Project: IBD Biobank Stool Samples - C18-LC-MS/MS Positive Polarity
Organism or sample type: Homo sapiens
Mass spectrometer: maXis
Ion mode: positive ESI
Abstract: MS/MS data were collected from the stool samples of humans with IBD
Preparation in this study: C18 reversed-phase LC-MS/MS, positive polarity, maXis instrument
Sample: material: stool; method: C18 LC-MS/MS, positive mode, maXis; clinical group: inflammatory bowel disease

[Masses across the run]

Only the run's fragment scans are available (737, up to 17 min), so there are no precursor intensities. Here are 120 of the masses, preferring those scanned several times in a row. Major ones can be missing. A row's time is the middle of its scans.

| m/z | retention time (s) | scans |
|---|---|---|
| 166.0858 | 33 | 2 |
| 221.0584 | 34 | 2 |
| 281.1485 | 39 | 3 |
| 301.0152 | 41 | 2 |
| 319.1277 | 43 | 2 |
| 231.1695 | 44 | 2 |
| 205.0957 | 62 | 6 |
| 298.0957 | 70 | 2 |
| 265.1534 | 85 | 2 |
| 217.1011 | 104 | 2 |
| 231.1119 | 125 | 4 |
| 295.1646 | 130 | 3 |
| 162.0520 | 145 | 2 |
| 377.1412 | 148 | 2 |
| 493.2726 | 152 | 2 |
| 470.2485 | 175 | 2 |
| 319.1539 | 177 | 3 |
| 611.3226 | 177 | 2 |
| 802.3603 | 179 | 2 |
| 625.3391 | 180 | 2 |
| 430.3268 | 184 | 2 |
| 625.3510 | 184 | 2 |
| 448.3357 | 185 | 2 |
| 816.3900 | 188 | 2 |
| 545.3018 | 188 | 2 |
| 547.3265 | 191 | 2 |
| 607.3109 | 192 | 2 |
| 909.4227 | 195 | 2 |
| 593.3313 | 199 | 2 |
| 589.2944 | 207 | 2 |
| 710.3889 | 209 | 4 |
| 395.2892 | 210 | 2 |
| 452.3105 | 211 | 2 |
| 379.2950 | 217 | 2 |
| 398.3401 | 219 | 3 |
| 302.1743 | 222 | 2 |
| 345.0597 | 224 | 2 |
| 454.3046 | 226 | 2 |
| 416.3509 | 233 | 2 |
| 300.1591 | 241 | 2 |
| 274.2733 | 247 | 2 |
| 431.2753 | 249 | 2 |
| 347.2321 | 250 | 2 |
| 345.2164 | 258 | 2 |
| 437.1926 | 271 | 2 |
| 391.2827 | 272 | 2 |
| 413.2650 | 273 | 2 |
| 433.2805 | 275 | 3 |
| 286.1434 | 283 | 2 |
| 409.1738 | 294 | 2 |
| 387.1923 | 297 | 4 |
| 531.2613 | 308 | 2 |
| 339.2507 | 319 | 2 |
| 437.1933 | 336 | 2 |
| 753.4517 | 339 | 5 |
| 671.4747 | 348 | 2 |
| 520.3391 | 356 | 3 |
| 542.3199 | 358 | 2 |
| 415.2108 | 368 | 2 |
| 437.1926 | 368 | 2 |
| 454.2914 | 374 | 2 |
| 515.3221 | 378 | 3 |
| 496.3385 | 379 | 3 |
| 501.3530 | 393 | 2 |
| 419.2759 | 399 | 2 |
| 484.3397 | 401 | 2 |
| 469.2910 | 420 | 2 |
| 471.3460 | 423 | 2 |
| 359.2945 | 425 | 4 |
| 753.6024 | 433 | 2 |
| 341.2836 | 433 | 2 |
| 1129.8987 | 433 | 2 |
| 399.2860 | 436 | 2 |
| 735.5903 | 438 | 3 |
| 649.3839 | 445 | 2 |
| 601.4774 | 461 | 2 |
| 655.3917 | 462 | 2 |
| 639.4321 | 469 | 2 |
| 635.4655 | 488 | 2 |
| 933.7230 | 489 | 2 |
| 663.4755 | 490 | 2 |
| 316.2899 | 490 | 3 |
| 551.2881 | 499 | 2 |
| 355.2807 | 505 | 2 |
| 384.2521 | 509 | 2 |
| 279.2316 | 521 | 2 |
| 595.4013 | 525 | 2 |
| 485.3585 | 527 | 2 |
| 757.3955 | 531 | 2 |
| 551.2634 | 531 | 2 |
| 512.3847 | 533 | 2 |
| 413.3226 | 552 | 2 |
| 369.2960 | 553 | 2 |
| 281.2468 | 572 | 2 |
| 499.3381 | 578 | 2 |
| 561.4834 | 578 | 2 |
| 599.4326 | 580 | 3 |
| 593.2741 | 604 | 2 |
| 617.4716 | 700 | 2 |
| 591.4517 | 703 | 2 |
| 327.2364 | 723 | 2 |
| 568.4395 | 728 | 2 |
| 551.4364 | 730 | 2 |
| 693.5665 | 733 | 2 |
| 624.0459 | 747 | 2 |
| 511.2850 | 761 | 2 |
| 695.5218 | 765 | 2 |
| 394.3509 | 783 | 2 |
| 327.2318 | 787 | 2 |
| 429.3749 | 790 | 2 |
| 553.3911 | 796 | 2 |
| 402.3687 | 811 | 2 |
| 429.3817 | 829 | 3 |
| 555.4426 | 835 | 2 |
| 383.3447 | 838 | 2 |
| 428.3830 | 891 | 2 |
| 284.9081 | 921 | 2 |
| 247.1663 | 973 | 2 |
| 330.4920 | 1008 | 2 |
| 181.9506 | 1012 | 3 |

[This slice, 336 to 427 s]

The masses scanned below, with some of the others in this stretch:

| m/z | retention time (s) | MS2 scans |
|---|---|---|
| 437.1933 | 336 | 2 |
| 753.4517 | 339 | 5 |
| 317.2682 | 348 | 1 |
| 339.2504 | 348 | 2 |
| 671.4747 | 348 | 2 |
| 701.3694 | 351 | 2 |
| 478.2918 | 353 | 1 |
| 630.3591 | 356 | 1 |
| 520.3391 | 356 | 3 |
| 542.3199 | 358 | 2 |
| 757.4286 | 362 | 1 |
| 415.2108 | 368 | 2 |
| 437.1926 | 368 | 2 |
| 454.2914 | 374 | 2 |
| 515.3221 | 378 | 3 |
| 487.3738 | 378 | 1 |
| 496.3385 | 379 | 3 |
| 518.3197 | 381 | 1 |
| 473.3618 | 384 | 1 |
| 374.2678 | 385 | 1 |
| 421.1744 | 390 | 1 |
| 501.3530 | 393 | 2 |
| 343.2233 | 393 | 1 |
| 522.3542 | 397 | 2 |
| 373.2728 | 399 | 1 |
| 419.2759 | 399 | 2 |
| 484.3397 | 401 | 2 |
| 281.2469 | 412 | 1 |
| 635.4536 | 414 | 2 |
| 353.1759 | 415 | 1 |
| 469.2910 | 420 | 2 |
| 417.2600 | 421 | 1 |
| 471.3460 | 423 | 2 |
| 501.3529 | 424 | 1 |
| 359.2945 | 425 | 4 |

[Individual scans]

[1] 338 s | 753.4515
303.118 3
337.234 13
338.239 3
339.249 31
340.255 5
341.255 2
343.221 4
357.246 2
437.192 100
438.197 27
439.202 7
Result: Best ion formula, uncertain: C42H66NaO10+.
Assigned peaks: 437.192 C24H30NaO6+; 343.221 C20H32NaO3+; 339.249 C18H36NaO4+; 337.234 C18H34NaO4+

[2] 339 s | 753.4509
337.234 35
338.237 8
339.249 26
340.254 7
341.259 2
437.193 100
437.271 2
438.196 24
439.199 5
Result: Best ion formula, uncertain: C42H66NaO10+.
Assigned peaks: 437.193 C24H30NaO6+; 339.249 C18H36NaO4+; 337.234 C18H34NaO4+

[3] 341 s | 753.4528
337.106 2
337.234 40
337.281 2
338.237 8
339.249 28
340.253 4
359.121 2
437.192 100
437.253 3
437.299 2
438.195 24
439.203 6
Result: Best ion formula, uncertain: C42H66NaO10+.
Assigned peaks: 437.192 C24H30NaO6+; 339.249 C18H36NaO4+; 337.234 C18H34NaO4+

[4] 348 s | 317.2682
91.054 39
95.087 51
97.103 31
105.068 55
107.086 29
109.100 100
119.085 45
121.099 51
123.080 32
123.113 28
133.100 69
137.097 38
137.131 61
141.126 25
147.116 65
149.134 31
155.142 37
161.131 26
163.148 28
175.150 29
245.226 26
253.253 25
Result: Neutral losses: CH2O2 + H2O to 253.253. Candidate ion formulas, none certain: C18H37O4+, score 0.53. The first would be C18H36O4 as [M+H]+. If C18H37O4+: assigned ions: 253.253 C17H33O+, 245.226 C18H29+, 163.148 C12H19+, 161.131 C12H17+, 155.142 C10H19O+, 147.116 C11H15+, 137.131 C10H17+, 137.097 C9H13O+, 133.100 C10H13+, 123.080 C8H11O+, 119.085 C9H11+, 109.100 C8H13+, 107.086 C8H11+, 95.087 C7H11+, 91.054 C7H7+. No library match. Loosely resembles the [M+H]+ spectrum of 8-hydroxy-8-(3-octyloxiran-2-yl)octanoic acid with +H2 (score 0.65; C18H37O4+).

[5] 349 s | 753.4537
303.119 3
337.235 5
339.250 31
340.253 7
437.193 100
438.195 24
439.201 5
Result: Best ion formula, uncertain: C42H66NaO10+.
Assigned peaks: 437.193 C24H30NaO6+; 339.250 C18H36NaO4+

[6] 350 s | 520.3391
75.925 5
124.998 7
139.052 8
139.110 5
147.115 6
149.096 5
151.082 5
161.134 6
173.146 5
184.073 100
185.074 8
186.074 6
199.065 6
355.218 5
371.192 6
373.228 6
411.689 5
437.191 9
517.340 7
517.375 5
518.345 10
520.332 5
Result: A weak lead: LPC 18:2, C26H50NO7P, [M+H]+.
Assigned peaks: 184.073 C5H15NO4P+; 149.096 C10H13O+; 139.052 C4H12O3P+; 124.998 C2H6O4P+

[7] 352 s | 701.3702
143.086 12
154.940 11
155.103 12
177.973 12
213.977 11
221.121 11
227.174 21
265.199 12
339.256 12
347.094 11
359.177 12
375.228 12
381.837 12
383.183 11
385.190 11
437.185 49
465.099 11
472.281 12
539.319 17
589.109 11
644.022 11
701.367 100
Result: Neutral losses: C6H10O5 to 539.319. Fragments with one fitting formula: 143.086 C11H11+. No formula scored well. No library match.

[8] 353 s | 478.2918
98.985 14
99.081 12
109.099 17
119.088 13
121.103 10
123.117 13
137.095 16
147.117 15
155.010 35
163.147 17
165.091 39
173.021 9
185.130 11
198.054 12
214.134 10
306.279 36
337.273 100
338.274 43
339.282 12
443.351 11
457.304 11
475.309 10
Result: Lipid: LPE 18:2 (C23H44NO7P, [M+H]+). The chain is known only by its carbons and double bonds.
Assigned peaks: 337.273 C21H37O3+; 306.279 C20H36NO+; 173.021 C3H10O6P+; 165.091 C10H13O2+; 163.147 C12H19+; 155.010 C3H8O5P+; 147.117 C11H15+; 137.095 C9H13O+; 123.117 C9H15+; 99.081 C6H11O+; 98.985 H4O4P+

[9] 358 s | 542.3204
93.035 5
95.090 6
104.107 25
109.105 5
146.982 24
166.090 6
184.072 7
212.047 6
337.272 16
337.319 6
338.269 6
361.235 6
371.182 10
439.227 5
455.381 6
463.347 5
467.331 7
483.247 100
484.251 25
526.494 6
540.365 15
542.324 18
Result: Appears at about the same time as scan 6, and the two masses fit one molecule, C26H50NO7P, as [M+H]+ there and [M+Na]+ here. Probably LPC 18:2, C26H50NO7P, as [M+Na]+. This ion alone may not settle the call.
Assigned peaks: 542.324 precursor; 483.247 C23H41NaO7P+ (loss of C3H9N); 361.235 C20H34NaO4+; 338.269 C20H36NO3+; 146.982 C2H5NaO4P+; 104.107 C5H14NO+; 93.035 C6H5O+

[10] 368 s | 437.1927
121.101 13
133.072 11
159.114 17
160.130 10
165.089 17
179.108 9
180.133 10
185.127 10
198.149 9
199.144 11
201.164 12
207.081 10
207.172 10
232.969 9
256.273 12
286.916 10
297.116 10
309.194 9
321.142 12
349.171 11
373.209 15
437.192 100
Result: Ion formula C24H30NaO6+; adduct and structure open. This ion alone may not settle the call.

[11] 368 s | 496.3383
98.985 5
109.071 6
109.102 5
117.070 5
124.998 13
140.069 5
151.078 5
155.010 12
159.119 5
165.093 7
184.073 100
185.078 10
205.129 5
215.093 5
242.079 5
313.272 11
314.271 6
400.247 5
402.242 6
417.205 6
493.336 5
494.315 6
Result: Ion formula C24H51NO7P+; adduct and structure open.
Assigned peaks: 400.247 C17H39NO7P+ (loss of C7H12); 314.271 C18H36NO3+; 313.272 C19H37O3+; 184.073 C5H15NO4P+; 155.010 C3H8O5P+; 140.069 C7H10NO2+; 117.070 C9H9+; 98.985 H4O4P+

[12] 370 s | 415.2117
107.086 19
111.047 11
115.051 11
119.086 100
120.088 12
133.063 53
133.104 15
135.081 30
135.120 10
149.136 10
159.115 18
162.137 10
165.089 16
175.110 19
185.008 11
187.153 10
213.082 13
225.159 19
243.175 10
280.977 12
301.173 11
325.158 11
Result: Ion formula C24H31O6+; adduct and structure open. A better scan would help confirm this. Much of the strong signal is not assigned to this ion.

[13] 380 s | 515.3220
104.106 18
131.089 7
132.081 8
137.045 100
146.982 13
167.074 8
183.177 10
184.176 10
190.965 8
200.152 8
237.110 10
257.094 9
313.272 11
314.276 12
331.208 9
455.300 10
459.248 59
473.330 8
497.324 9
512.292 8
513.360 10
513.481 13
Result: Fragments with one fitting formula: 132.081 C9H10N+, 104.106 C5H14NO+. Commonly read as 104.106 (choline), though other structures fit. No formula scored well. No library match.

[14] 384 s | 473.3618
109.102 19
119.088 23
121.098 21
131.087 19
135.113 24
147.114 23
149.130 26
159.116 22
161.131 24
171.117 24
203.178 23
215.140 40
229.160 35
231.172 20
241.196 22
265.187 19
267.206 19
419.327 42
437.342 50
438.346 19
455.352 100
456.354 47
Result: Ion formula C30H49O4+; adduct and structure open.

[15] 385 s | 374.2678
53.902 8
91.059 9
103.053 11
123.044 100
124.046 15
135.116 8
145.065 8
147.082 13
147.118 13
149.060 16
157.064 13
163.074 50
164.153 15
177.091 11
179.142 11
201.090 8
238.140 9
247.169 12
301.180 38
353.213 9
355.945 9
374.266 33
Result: Best ion formula, uncertain: C23H36NO3+.
Assigned peaks: 374.266 precursor; 301.180 C19H25O3+ (loss of C4H11N); 247.169 C16H23O2+; 201.090 C13H13O2+; 179.142 C12H19O+; 177.091 C11H13O2+; 157.064 C11H9O+; 149.060 C9H9O2+; 145.065 C10H9O+; 135.116 C10H15+; 123.044 C7H7O2+; 103.053 C8H7+

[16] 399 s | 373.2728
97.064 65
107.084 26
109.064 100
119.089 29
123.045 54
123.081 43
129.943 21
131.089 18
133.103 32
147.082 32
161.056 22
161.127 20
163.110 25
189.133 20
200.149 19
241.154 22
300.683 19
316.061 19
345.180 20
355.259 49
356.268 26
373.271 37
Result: Ion formula C24H37O3+; adduct and structure open. Much of the strong signal is not assigned to this ion.

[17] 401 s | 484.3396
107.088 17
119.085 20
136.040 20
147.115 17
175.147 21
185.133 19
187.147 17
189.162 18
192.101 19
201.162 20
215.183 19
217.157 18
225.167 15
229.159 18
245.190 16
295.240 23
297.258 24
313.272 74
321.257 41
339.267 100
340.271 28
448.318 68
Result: Likely formula C30H45NO4 ([M+H]+, ion C30H46NO4+). Class: Steroids and steroid derivatives.
Ranked candidates for C30H45NO4 [M+H]+: 0.17 CC(CCC(=O)Nc1ccccc1O)C1CCC2C3CCC4CC(O)CCC4(C)C3CC(O)C12C (in silico); 0.03 CC(CCC(=O)Nc1ccc(O)cc1)C1CCC2C3CCC4CC(O)CCC4(C)C3CC(O)C12C (in silico); 0.80 not listed
Assigned peaks: 448.318 C30H42NO2+ (loss of 2 H2O); 339.267 C24H35O+; 321.257 C24H33+; 313.272 C19H37O3+; 297.258 C22H33+; 295.240 C22H31+; 245.190 C17H25O+; 229.159 C16H21O+; 217.157 C15H21O+; 192.101 C11H14NO2+; 189.162 C14H21+; 187.147 C14H19+; 185.133 C14H17+; 175.147 C13H19+; 136.040 C7H6NO2+; 119.085 C9H11+

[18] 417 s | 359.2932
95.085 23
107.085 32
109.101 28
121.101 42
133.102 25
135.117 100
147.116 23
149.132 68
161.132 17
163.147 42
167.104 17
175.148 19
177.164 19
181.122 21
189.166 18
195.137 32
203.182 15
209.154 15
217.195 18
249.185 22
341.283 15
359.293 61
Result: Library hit: Lithocholic acid; C24H40O3; [M+H-H2O]+; C1CC(C(C)CCC(=O)O)C2(C)CCC3C(CCC4CC(O)CCC43C)C12. Class: Steroids and steroid derivatives.
Assigned peaks: 359.293 precursor; 341.283 C24H37O+ (loss of H2O); 249.185 C16H25O2+; 217.195 C16H25+; 209.154 C13H21O2+; 195.137 C12H19O2+; 181.122 C11H17O2+; 177.164 C13H21+; 175.148 C13H19+; 163.147 C12H19+; 161.132 C12H17+; 149.132 C11H17+; 147.116 C11H15+; 135.117 C10H15+; 133.102 C10H13+; 121.101 C9H13+; 109.101 C8H13+; 107.085 C8H11+; 95.085 C7H11+

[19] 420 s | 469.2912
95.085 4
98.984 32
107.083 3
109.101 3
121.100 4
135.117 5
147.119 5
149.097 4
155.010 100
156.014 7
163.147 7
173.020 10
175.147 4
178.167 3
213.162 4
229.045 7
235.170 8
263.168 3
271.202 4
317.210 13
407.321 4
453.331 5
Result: A weak lead: LPG O-16:1, C22H45O8P, [M+H]+.
Assigned peaks: 317.210 C20H29O3+; 235.170 C15H23O2+; 229.045 C6H14O7P+; 213.162 C16H21+; 173.020 C3H10O6P+; 163.147 C12H19+; 155.010 C3H8O5P+; 135.117 C10H15+; 98.984 H4O4P+

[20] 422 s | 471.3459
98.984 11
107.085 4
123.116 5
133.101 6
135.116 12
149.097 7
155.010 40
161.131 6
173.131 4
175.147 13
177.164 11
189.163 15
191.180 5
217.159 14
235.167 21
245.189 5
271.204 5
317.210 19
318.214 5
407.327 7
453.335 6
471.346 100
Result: [M+H]+ of C30H46O4; best candidate, uncertain: enoxolone, CC1(C(=O)O)CCC2(C)CCC3(C)C(=CC(=O)C4C5(C)CCC(O)C(C)(C)C5CCC43C)C2C1. Class: Prenol lipids.
Ranked candidates for C30H46O4 [M+H]+: 0.63 enoxolone, CC1(C(=O)O)CCC2(C)CCC3(C)C(=CC(=O)C4C5(C)CCC(O)C(C)(C)C5CCC43C)C2C1; 0.07 Obtusilin, CC1CCC2(C(=O)O)CCC3(C)C(=CC(=O)C4C5(C)CCC(O)C(C)(C)C5CCC43C)C2C1C; 0.05 CC1(OC=O)CCC2(C)CCC3(C)C(=CC(=O)C4C5(C)CCC(O)C(C)(C)C5CCC43C)C2C1; 0.05 CC1(C)CCC2(C(=O)O)CCC3(C)C(=CC(=O)C4C5(C)CCC(O)C(C)(C)C5CCC43C)C2C1; 0.20 not listed
Assigned peaks: 471.346 precursor; 453.335 C30H45O3+ (loss of H2O); 407.327 C29H43O+ (loss of CH2O2 + H2O); 317.210 C20H29O3+; 271.204 C19H27O+; 245.189 C17H25O+; 235.167 C15H23O2+; 217.159 C15H21O+; 191.180 C14H23+; 189.163 C14H21+; 177.164 C13H21+; 175.147 C13H19+; 173.131 C13H17+; 161.131 C12H17+; 149.097 C10H13O+; 135.116 C10H15+; 133.101 C10H13+; 123.116 C9H15+; 107.085 C8H11+

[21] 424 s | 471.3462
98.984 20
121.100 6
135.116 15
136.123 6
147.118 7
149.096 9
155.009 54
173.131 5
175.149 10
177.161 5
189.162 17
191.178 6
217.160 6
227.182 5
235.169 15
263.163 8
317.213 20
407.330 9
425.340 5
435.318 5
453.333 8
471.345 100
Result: [M+H]+ of C30H46O4; best candidate, uncertain: enoxolone, CC1(C(=O)O)CCC2(C)CCC3(C)C(=CC(=O)C4C5(C)CCC(O)C(C)(C)C5CCC43C)C2C1. Class: Prenol lipids.
Ranked candidates for C30H46O4 [M+H]+: 0.62 enoxolone, CC1(C(=O)O)CCC2(C)CCC3(C)C(=CC(=O)C4C5(C)CCC(O)C(C)(C)C5CCC43C)C2C1; 0.07 Obtusilin, CC1CCC2(C(=O)O)CCC3(C)C(=CC(=O)C4C5(C)CCC(O)C(C)(C)C5CCC43C)C2C1C; 0.05 CC1(OC=O)CCC2(C)CCC3(C)C(=CC(=O)C4C5(C)CCC(O)C(C)(C)C5CCC43C)C2C1; 0.05 CC1(C)CCC2(C(=O)O)CCC3(C)C(=CC(=O)C4C5(C)CCC(O)C(C)(C)C5CCC43C)C2C1; 0.21 not listed
Assigned peaks: 471.345 precursor; 453.333 C30H45O3+ (loss of H2O); 425.340 C29H45O2+ (loss of CH2O2); 407.330 C29H43O+ (loss of CH2O2 + H2O); 317.213 C20H29O3+; 263.163 C16H23O3+; 235.169 C15H23O2+; 217.160 C15H21O+; 191.178 C14H23+; 175.149 C13H19+; 173.131 C13H17+; 149.096 C10H13O+; 147.118 C11H15+; 135.116 C10H15+; 121.100 C9H13+

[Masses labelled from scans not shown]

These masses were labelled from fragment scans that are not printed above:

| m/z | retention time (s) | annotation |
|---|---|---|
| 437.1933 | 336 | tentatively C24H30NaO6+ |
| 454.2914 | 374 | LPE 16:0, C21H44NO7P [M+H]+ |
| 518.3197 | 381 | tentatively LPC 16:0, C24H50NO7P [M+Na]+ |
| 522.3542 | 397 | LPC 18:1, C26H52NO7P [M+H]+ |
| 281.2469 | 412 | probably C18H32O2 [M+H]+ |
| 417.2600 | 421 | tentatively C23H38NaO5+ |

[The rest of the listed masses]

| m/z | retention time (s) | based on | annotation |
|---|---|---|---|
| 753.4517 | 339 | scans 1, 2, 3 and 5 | tentatively C42H66NaO10+ |
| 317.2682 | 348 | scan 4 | unknown |
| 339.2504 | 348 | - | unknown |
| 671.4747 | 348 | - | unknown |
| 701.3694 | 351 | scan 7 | unknown |
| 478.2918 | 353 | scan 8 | LPE 18:2, C23H44NO7P [M+H]+ |
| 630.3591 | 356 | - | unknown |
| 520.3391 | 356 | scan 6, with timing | probably [M+H]+ of the molecule that gives 542.3199 (likely LPC 18:2) |
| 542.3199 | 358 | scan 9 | likely LPC 18:2, C26H50NO7P [M+Na]+ |
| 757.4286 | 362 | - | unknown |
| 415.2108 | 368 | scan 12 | probably C24H31O6+ (the spectrum may be mixed) |
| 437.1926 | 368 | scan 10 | probably C24H30NaO6+ |
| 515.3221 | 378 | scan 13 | unknown |
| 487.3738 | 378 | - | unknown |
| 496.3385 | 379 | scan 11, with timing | probably [M+H]+ of the molecule that gives 518.3197 (tentatively LPC 16:0) |
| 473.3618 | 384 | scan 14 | probably C30H49O4+ |
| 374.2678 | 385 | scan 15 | tentatively C23H36NO3+ |
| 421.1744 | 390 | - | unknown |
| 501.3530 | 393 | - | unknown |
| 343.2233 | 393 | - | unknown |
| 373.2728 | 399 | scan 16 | probably C24H37O3+ (the spectrum may be mixed) |
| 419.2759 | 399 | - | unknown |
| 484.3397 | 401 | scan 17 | probably C30H45NO4 [M+H]+ |
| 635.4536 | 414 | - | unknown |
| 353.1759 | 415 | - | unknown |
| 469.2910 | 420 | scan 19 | tentatively LPG O-16:1, C22H45O8P [M+H]+ |
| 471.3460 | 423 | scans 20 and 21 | tentatively enoxolone, C30H46O4 [M+H]+ |
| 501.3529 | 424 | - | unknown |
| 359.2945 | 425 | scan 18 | putatively Lithocholic acid, C24H40O3 [M+H-H2O]+ |

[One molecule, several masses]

- At 358 s, 2 masses probably come from one molecule, likely LPC 18:2 (C26H50NO7P): 542.3199 [M+Na]+ and 520.3391 [M+H]+.
- At 381 s, 2 masses probably come from one molecule, tentatively LPC 16:0 (C24H50NO7P): 518.3197 [M+Na]+ and 496.3385 [M+H]+.